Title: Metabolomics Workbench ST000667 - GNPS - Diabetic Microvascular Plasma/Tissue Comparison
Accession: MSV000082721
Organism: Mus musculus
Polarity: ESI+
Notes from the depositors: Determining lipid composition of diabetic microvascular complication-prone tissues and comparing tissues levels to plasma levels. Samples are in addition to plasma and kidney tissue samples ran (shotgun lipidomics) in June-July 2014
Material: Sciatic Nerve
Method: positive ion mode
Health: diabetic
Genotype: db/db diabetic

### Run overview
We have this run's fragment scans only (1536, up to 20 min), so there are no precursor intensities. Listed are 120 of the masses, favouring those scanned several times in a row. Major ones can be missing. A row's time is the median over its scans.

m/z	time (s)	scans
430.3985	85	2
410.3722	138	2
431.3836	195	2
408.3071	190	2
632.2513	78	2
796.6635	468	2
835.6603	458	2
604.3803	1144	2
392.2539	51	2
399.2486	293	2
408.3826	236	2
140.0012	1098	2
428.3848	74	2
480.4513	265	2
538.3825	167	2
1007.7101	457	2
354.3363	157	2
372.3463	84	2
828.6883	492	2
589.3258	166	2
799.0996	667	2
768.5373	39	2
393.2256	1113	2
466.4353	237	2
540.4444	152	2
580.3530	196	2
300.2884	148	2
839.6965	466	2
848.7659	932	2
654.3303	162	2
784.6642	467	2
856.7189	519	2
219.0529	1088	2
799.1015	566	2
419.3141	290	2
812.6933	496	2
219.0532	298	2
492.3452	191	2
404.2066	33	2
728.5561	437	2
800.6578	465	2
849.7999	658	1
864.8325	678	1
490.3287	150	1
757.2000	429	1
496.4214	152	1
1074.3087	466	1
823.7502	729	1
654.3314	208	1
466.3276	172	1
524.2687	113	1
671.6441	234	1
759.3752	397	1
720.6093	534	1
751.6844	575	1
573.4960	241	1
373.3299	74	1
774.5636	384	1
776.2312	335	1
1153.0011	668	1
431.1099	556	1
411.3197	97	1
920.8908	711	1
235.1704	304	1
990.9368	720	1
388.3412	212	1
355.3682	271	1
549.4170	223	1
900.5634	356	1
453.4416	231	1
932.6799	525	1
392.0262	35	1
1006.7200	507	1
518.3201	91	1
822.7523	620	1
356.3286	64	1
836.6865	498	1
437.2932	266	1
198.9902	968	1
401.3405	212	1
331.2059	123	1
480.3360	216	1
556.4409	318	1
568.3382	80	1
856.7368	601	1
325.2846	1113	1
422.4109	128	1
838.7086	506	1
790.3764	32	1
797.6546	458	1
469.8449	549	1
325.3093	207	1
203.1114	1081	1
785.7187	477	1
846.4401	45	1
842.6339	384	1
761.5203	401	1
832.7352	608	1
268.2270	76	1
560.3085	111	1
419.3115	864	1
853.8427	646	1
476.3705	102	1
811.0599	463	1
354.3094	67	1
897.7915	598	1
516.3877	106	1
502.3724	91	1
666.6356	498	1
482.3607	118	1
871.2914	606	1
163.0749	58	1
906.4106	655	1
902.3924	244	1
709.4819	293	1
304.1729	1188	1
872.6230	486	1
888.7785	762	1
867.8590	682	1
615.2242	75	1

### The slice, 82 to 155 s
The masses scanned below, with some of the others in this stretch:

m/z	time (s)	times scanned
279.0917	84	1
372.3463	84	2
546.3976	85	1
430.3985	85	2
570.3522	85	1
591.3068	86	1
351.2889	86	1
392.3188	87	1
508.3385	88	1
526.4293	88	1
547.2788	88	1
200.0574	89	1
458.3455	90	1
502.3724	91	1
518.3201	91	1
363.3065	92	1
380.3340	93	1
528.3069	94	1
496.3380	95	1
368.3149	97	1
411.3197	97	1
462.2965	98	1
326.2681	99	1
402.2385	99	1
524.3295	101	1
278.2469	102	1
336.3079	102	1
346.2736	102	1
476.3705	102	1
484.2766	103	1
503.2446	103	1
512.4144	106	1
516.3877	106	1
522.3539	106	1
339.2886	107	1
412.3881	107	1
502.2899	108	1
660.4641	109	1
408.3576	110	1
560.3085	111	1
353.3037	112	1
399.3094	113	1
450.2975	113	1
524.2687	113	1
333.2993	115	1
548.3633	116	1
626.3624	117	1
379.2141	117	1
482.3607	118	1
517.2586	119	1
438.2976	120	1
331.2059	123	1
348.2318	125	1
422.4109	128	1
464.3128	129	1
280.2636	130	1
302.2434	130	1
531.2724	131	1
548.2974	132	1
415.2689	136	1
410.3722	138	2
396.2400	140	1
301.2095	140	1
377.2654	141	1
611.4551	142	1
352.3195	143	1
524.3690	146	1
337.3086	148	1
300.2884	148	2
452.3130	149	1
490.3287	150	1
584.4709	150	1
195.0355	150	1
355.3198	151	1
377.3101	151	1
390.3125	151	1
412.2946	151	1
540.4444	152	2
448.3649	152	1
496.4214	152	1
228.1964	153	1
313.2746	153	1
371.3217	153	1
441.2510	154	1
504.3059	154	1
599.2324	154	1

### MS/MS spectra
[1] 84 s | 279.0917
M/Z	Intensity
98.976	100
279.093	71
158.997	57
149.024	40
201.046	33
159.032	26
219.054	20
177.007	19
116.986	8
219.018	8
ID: Composition C18H16OP+; not identified further. Some main peaks are unassigned, so the spectrum may be mixed.

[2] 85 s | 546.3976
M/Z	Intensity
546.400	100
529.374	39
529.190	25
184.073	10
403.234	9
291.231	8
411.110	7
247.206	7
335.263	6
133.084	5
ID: Ion C29H56NO8+, likely [M+NH4]+ of C29H52O8; structure open.
Structure candidates for C29H52O8 [M+NH4]+, most likely first: CCCCCCCCCc1ccc(OCCOCCOCCOCCOCCOCCOCCO)cc1 37% | CCCCCCC(C)(C)c1ccc(OCCOCCOCCOCCOCCOCCOCCO)cc1 9% | CC(C)CCCCCCc1ccc(OCCOCCOCCOCCOCCOCCOCCO)cc1 4% | other 50%
Peak assignments: 247.206: C17H27O+ | 291.231: C19H31O2+ | 403.234: C20H35O8+ loss of C9H21N | 529.374: C29H53O8+ loss of NH3 | 546.400: precursor

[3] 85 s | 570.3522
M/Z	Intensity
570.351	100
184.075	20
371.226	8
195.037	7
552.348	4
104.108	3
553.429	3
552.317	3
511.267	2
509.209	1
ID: Fragments are those of a lysophosphatidylcholine. Mass fits LPC 22:5, C30H52NO7P, as [M+H]+. Double-bond position and branching are not determined.
Peak assignments: 104.108: C5H14NO+ | 552.348: C30H51NO6P+ loss of H2O | 570.351: precursor

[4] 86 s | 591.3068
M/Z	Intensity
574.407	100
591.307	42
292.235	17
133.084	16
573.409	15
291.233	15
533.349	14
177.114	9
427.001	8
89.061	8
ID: Ion formula probably C30H49NaO8P+. This ion alone may not settle the call.

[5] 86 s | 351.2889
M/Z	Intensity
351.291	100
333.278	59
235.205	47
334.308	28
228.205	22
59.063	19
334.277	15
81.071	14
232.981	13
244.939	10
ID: Ion C22H39O3+, likely [M+H]+ of C22H38O3; structure open.

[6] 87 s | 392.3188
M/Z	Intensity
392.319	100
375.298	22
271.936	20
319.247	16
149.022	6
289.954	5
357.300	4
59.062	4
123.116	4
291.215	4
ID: Unassigned.

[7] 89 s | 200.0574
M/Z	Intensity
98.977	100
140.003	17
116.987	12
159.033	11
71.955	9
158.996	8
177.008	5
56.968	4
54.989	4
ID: Probably not a sample metabolite as such: calcium adduct ion, CaC7H14NO3+.

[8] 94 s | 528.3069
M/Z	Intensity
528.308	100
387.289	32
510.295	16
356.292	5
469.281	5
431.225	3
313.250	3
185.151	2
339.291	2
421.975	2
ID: Lipid: LPE 22:5 (C27H46NO7P, [M+H]+). The chain is known only by its carbons and double bonds.
Peak assignments: 339.291: C21H39O3+ loss of C6H8NO4P | 387.289: C25H39O3+ loss of C2H8NO4P | 528.308: precursor

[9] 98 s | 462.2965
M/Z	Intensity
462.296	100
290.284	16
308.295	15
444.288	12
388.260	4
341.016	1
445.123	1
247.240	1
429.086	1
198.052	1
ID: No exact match. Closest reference: LPE O-18:2 ([M+H]+ 464.3136), shifted by -2.0157 (-H2). (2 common, 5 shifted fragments) Ion C23H45NO6P+, neutral C23H44NO6P. The link is tentative.
Peak assignments: 290.284: C20H36N+ loss of C3H9O6P | 308.295: C20H38NO+ loss of C3H7O5P | 388.260: C20H39NO4P+ loss of C3H6O2 | 462.296: precursor

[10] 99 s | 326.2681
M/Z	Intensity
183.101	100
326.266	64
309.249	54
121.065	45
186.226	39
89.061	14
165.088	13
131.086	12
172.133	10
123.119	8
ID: Composition C19H36NO3+; not identified further.
Structure candidates for C19H32O3 [M+NH4]+, most likely first: 2-[2-(4-nonylphenoxy)ethoxy]ethanol, CCCCCCCCCc1ccc(OCCOCCO)cc1 39% | other 61%
Peak assignments: 121.065: C8H9O+ | 131.086: C10H11+ | 172.133: C9H18NO2+ loss of C10H18O | 183.101: C10H15O3+ loss of C9H21N | 326.266: precursor

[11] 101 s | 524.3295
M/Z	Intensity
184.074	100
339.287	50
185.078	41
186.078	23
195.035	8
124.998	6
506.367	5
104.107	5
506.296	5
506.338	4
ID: Ion C25H51NO8P+, likely [M+H]+ of C25H50NO8P; structure open.

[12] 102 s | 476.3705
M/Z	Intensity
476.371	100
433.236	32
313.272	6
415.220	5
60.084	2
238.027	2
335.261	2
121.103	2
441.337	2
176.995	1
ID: Ion formula probably C29H50NO4+.

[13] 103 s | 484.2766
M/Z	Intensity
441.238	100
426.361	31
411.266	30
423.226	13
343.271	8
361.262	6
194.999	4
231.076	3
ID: Elutes with scan 9, and the two masses fit one molecule, C23H44NO6P, as [M+H]+ there and [M+Na]+ here. Probably LPE O-18:3, C23H44NO6P, as [M+Na]+.
Peak assignments: 423.226: C21H37NaO5P+ loss of C2H7NO | 441.238: C21H39NaO6P+ loss of C2H5N

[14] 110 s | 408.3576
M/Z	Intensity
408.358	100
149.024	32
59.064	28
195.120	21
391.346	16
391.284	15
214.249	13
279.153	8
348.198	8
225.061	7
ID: Unassigned.

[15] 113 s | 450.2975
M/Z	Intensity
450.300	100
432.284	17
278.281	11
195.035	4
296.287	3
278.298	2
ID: Ion formula probably C22H45NO6P+. A better scan would help confirm this.

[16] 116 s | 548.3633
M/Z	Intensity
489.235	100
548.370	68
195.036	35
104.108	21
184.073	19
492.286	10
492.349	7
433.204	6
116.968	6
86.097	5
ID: Fragments with one fitting formula: 104.108 C5H14NO+, 86.097 C5H12N+.

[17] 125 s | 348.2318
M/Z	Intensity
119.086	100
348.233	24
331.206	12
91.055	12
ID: Ion C24H30NO+, likely [M+NH4]+ of C24H26O; structure open.
Structure candidates for C24H26O [M+NH4]+, most likely first: 2,4-Bis(1-methyl-1-phenylethyl)phenol, CC(C)(c1ccccc1)c1ccc(O)c(C(C)(C)c2ccccc2)c1 18% | 3,5-bis(2-phenylpropan-2-yl)phenol, CC(C)(c1ccccc1)c1cc(O)cc(C(C)(C)c2ccccc2)c1 3% | other 79%
Peak assignments: 91.055: C7H7+ | 119.086: C9H11+ | 331.206: C24H27O+ loss of NH3 | 348.233: precursor

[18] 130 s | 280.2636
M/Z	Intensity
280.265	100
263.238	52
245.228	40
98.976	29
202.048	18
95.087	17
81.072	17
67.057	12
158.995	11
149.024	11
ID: Composition C18H34NO+; not identified further.

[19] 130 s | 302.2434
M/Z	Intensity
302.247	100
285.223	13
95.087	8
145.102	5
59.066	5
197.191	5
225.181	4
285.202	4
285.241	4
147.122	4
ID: Composition C18H33NNaO+; not identified further. This ion alone may not settle the call.

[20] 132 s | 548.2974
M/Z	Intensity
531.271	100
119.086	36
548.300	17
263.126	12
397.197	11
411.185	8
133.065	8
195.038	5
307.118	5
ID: Precursor loses NH3 to 531.271. Fragments with one fitting formula: 119.086 C9H11+. Candidate ion formulas, none certain: C28H42N3O8+, score 0.10.

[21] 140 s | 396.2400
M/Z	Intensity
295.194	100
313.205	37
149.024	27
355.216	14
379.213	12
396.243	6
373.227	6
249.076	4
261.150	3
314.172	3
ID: Candidate ion formulas, none certain: C21H35ClN3O2+, score 0.12.

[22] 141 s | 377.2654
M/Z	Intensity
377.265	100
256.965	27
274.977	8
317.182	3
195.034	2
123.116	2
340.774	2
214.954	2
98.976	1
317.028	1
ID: Composition C21H38NaO4+; not identified further. This ion alone may not settle the call.

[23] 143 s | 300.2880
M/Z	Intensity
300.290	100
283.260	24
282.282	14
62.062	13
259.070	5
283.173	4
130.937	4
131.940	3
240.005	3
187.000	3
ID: Composition C18H38NO2+; not identified further. A better scan would help confirm this.

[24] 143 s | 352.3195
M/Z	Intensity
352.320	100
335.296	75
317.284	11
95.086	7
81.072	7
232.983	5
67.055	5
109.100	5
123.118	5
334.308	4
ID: Composition C22H42NO2+; not identified further.
Peak assignments: 67.055: C5H7+ | 95.086: C7H11+ | 109.100: C8H13+ | 123.118: C9H15+ | 317.284: C22H37O+ loss of H2O + NH3 | 335.296: C22H39O2+ loss of NH3 | 352.320: precursor

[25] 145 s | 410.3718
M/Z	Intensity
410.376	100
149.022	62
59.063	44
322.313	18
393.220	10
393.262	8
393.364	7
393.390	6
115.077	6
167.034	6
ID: No annotation.

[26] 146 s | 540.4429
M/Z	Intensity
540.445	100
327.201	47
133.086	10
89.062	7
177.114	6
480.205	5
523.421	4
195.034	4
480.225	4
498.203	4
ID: Ion C28H62NO8+, likely [M+NH4]+ of C28H58O8; structure open. A better scan would help confirm this.
Structure candidates for C28H58O8 [M+NH4]+, most likely first: CCCCCCCCCCCCCCOCCOCCOCCOCCOCCOCCOCCO 29% | other 71%
Peak assignments: 327.201: C14H31O8+ | 523.421: C28H59O8+ loss of NH3 | 540.445: precursor

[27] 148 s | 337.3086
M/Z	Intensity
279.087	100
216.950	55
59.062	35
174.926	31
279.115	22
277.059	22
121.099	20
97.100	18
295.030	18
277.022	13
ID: Ion formula probably C22H41O2+. This ion alone may not settle the call.

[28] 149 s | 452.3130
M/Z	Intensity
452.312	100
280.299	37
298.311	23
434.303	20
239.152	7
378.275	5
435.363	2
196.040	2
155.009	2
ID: Tentatively the lipid LPE O-17:1 (C22H46NO6P, [M+H]+).
Peak assignments: 239.152: C13H21NO3+• | 280.299: C19H38N+ loss of C3H9O6P | 298.311: C19H40NO+ loss of C3H7O5P | 378.275: C19H41NO4P+ loss of C3H6O2 | 434.303: C22H45NO5P+ loss of H2O | 452.312: precursor

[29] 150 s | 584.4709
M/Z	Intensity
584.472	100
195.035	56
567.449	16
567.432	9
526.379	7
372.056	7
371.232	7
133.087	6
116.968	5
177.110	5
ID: Composition C30H66NO9+; not identified further. A better scan would help confirm this.

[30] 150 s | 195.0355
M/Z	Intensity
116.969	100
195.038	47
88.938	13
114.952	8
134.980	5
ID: Likely inorganic or metal-containing ion.

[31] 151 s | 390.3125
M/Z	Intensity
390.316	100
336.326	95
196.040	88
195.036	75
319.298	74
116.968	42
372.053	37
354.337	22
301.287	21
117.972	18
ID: Precursor loses HCl to 354.337.

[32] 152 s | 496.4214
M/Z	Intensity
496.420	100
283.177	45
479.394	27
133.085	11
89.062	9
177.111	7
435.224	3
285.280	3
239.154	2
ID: Ion formula probably C26H58NO7+. A better scan would help confirm this.
Structure candidates for C26H54O7 [M+NH4]+, most likely first: 3,6,9,12,15,18-Hexaoxadotriacontan-1-ol, CCCCCCCCCCCCCCOCCOCCOCCOCCOCCOCCO 31% | other 69%
Peak assignments: 283.177: C12H27O7+ | 479.394: C26H55O7+ loss of NH3 | 496.420: precursor

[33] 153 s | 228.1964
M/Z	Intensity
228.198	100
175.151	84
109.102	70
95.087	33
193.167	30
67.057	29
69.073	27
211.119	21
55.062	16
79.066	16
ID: Ion formula probably C13H26NO2+. Some main peaks are unassigned, so the spectrum may be mixed.

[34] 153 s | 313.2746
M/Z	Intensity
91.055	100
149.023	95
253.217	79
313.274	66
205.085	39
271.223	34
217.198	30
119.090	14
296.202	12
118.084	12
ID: Fragments with one fitting formula: 91.055 C7H7+.

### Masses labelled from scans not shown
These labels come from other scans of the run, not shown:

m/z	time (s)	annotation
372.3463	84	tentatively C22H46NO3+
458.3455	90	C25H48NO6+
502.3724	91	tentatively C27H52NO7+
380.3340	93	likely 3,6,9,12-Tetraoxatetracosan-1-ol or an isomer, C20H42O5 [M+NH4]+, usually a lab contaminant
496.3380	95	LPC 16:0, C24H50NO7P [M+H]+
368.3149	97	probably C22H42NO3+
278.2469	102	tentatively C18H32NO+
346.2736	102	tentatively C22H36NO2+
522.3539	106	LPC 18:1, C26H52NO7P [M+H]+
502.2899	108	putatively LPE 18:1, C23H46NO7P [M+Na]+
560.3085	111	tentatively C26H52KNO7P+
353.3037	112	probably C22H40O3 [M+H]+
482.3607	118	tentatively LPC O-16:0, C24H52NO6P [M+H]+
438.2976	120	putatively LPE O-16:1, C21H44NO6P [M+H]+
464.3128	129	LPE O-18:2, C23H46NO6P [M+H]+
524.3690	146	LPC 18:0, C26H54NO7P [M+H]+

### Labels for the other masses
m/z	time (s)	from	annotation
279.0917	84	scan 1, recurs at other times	probably C18H16OP+ (the spectrum may be mixed) (perhaps background, or a peak's tail)
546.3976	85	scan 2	probably C29H52O8 [M+NH4]+
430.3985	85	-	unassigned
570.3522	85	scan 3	LPC 22:5, C30H52NO7P [M+H]+
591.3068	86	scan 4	tentatively C30H49NaO8P+
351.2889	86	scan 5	probably C22H38O3 [M+H]+
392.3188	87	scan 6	unassigned
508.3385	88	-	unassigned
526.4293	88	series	likely an ethoxylated polymer, one of a series 44.026 Da apart in neutral mass
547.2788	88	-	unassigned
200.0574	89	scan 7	probably a calcium adduct ion
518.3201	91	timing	probably [M+Na]+ of the molecule that gives 496.3380 (LPC 16:0)
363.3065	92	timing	probably [M+H]+ of the molecule that gives 380.3340 (likely 3,6,9,12-Tetraoxatetracosan-1-ol or an isomer), usually a lab contaminant
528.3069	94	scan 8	LPE 22:5, C27H46NO7P [M+H]+
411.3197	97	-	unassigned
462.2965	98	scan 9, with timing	probably [M+H]+ of the molecule that gives 484.2766 (likely LPE O-18:3)
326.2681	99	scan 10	C19H36NO3+
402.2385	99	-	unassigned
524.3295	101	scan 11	probably C25H50NO8P [M+H]+
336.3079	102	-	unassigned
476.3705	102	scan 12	tentatively C29H50NO4+
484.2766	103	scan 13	likely LPE O-18:3, C23H44NO6P [M+Na]+
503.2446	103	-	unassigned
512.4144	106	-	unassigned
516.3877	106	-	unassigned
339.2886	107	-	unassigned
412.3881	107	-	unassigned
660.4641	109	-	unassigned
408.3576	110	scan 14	unassigned
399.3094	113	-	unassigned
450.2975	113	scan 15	tentatively C22H45NO6P+
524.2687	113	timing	probably [M+2Na-H]+ of the molecule that gives 502.2899 (putatively LPE 18:1)
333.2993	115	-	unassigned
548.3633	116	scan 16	unassigned
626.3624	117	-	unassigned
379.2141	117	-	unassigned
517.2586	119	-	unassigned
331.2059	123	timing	probably [M+H]+ of the molecule that gives 348.2318 (C24H26O)
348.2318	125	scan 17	probably C24H26O [M+NH4]+
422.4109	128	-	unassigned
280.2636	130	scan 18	probably C18H34NO+
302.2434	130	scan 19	probably C18H33NNaO+
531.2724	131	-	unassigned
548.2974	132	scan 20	unassigned
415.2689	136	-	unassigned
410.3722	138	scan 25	unassigned
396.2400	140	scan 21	unassigned
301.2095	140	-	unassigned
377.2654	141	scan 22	probably C21H38NaO4+
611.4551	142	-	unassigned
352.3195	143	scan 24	C22H42NO2+
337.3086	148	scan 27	tentatively C22H41O2+
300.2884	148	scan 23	probably C18H38NO2+
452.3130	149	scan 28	tentatively LPE O-17:1, C22H46NO6P [M+H]+
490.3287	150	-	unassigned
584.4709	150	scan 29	probably C30H66NO9+
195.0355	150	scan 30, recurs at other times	probably an inorganic or metal-containing ion (perhaps background, or a peak's tail)
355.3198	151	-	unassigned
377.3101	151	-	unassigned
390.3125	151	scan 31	unassigned
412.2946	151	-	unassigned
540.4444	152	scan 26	probably C28H58O8 [M+NH4]+
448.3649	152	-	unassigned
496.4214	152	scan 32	tentatively C26H58NO7+
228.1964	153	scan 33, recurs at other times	tentatively C13H26NO2+ (the spectrum may be mixed) (perhaps background, or a peak's tail)
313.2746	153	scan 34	unassigned
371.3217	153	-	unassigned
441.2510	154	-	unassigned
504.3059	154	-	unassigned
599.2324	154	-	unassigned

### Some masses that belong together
- At 93 s, 2 masses probably come from one molecule, likely 3,6,9,12-Tetraoxatetracosan-1-ol or an isomer (C20H42O5), usually a lab contaminant: 380.3340 [M+NH4]+ and 363.3065 [M+H]+.
- At 95 s, 2 masses probably come from one molecule, LPC 16:0 (C24H50NO7P): 496.3380 [M+H]+ and 518.3201 [M+Na]+.
- At 103 s, 2 masses probably come from one molecule, likely LPE O-18:3 (C23H44NO6P): 484.2766 [M+Na]+ and 462.2965 [M+H]+.
- At 108 s, 2 masses probably come from one molecule, putatively LPE 18:1 (C23H46NO7P): 502.2899 [M+Na]+ and 524.2687 [M+2Na-H]+.
- At 125 s, 2 masses probably come from one molecule, C24H26O: 348.2318 [M+NH4]+ and 331.2059 [M+H]+.